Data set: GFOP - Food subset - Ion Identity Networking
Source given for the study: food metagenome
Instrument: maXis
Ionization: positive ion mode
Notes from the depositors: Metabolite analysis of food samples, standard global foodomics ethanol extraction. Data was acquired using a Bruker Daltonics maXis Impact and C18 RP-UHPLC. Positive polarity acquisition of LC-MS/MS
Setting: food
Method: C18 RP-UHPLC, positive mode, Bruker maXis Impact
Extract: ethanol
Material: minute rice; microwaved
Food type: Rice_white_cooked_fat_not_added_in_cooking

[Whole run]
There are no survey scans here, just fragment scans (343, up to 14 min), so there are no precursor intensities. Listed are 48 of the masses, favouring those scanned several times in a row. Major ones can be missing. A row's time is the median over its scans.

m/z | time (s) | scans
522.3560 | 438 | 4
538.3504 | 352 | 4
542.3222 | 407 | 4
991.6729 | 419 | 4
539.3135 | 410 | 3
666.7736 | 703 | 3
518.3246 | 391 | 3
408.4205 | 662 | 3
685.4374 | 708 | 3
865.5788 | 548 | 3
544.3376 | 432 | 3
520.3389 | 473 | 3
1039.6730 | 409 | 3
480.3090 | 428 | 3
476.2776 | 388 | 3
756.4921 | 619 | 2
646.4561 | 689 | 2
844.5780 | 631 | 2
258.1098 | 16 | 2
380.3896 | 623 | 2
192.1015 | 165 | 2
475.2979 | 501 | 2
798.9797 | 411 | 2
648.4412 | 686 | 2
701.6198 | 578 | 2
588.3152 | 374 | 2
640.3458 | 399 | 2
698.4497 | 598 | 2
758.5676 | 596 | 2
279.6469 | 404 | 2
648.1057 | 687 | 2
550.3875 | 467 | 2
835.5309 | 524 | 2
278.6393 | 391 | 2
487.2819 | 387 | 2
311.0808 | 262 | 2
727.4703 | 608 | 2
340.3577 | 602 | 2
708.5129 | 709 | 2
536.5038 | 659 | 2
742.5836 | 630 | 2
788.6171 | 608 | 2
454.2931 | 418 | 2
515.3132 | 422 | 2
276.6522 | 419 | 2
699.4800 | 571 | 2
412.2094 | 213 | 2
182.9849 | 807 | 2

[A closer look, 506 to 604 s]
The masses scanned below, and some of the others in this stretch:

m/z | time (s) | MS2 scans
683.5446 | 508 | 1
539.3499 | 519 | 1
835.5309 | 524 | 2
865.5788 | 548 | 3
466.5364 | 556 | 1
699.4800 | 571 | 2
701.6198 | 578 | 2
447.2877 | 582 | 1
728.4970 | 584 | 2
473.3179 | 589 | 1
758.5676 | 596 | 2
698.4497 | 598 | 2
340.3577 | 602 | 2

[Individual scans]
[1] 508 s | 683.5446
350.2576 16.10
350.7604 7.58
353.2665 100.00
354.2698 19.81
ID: The ion is C38H76NaO8+. Confidence 0.99.
Annotated peaks:
- 353.2665: C19H38NaO4+

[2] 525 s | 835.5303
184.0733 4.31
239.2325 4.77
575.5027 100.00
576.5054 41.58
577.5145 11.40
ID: Likely formula C43H79O13P ([M+H]+, ion C43H80O13P+). Confidence 0.94. Class: Glycerophospholipids.
Annotated peaks:
- 575.5027: C37H67O4+

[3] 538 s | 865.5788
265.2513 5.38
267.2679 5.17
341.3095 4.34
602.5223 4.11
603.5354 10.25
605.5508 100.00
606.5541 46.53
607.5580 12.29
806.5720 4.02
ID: Likely formula C45H85O13P ([M+H]+, ion C45H86O13P+). Confidence 0.98. Class: Glycerophospholipids.
Annotated peaks:
- 267.2679: C18H35O+
- 603.5354: C39H71O4+
- 605.5508: C39H73O4+

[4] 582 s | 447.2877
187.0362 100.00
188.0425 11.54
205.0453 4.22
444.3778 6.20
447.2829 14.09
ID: Likely formula C28H40O3 ([M+Na]+, ion C28H40NaO3+). Confidence 0.91.
Annotated peaks:
- 187.0362: C9H8NaO3+
- 447.2829: C28H40NaO3+ precursor

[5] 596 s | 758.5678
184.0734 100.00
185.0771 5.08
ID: [M+H]+ of PC 34:2, C42H80NO8P (rule-based lipid annotation). Sum composition; the individual chains are not resolved.

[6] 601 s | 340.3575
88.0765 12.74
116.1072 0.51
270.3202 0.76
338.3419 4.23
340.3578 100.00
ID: Likely formula C22H45NO ([M+H]+, ion C22H46NO+). Confidence 0.98.
Possible structures for C22H45NO [M+H]+ (probability):
- N-octadecylbutanamide, CCCCCCCCCCCCCCCCCCNC(=O)CCC 0.11
- 4-octadecylmorpholine, CCCCCCCCCCCCCCCCCCN1CCOCC1 0.06
- 2-methyl-N-octadecylpropanamide, CCCCCCCCCCCCCCCCCCNC(=O)C(C)C 0.03
- not listed 0.80
Annotated peaks:
- 88.0765: C4H10NO+
- 116.1072: C6H14NO+
- 340.3578: C22H46NO+ precursor

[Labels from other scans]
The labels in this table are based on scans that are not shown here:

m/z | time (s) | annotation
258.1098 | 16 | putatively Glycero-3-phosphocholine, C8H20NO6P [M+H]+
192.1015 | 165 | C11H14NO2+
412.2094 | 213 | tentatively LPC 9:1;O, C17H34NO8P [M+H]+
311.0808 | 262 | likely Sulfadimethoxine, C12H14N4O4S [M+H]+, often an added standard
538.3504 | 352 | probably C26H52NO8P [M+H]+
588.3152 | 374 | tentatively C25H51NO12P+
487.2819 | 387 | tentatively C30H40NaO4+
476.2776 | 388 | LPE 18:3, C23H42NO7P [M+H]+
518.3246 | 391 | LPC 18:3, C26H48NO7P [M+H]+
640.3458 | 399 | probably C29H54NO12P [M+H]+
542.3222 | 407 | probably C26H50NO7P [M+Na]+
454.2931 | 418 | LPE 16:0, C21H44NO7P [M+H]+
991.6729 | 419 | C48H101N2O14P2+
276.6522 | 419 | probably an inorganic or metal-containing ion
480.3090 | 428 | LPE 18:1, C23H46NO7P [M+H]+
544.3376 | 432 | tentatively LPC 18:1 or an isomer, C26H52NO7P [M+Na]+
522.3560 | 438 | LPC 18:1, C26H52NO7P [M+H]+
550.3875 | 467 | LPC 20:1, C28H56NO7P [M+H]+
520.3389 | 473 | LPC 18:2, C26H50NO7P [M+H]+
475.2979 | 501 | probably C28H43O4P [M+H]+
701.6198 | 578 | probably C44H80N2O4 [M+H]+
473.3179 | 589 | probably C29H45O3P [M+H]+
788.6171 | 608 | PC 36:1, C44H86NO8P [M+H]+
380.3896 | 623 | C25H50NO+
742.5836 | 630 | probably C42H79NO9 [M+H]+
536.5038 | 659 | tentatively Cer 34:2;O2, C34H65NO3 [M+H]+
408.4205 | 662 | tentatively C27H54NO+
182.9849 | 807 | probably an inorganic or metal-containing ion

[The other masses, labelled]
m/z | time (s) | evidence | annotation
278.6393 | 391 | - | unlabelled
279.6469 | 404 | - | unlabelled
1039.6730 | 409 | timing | probably [2M+H]+ of the molecule that gives 542.3222 (C26H50NO7P)
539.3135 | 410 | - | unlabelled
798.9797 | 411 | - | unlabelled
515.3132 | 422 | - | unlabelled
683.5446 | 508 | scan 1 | C38H76NaO8+
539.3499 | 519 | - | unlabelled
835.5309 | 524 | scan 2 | probably C43H79O13P [M+H]+
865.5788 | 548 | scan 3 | probably C45H85O13P [M+H]+
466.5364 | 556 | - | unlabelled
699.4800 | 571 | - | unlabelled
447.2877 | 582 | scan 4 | probably C28H40O3 [M+Na]+
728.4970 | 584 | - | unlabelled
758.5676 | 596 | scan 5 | PC 34:2, C42H80NO8P [M+H]+
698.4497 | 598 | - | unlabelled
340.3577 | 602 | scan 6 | probably C22H45NO [M+H]+
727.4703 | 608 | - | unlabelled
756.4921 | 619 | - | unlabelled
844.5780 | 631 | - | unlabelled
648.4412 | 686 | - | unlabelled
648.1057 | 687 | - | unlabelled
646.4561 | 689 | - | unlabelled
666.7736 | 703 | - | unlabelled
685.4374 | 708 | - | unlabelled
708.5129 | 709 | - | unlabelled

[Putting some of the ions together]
- At 407 s, 2 masses probably come from one molecule, C26H50NO7P: 542.3222 [M+Na]+ and 1039.6730 [2M+H]+.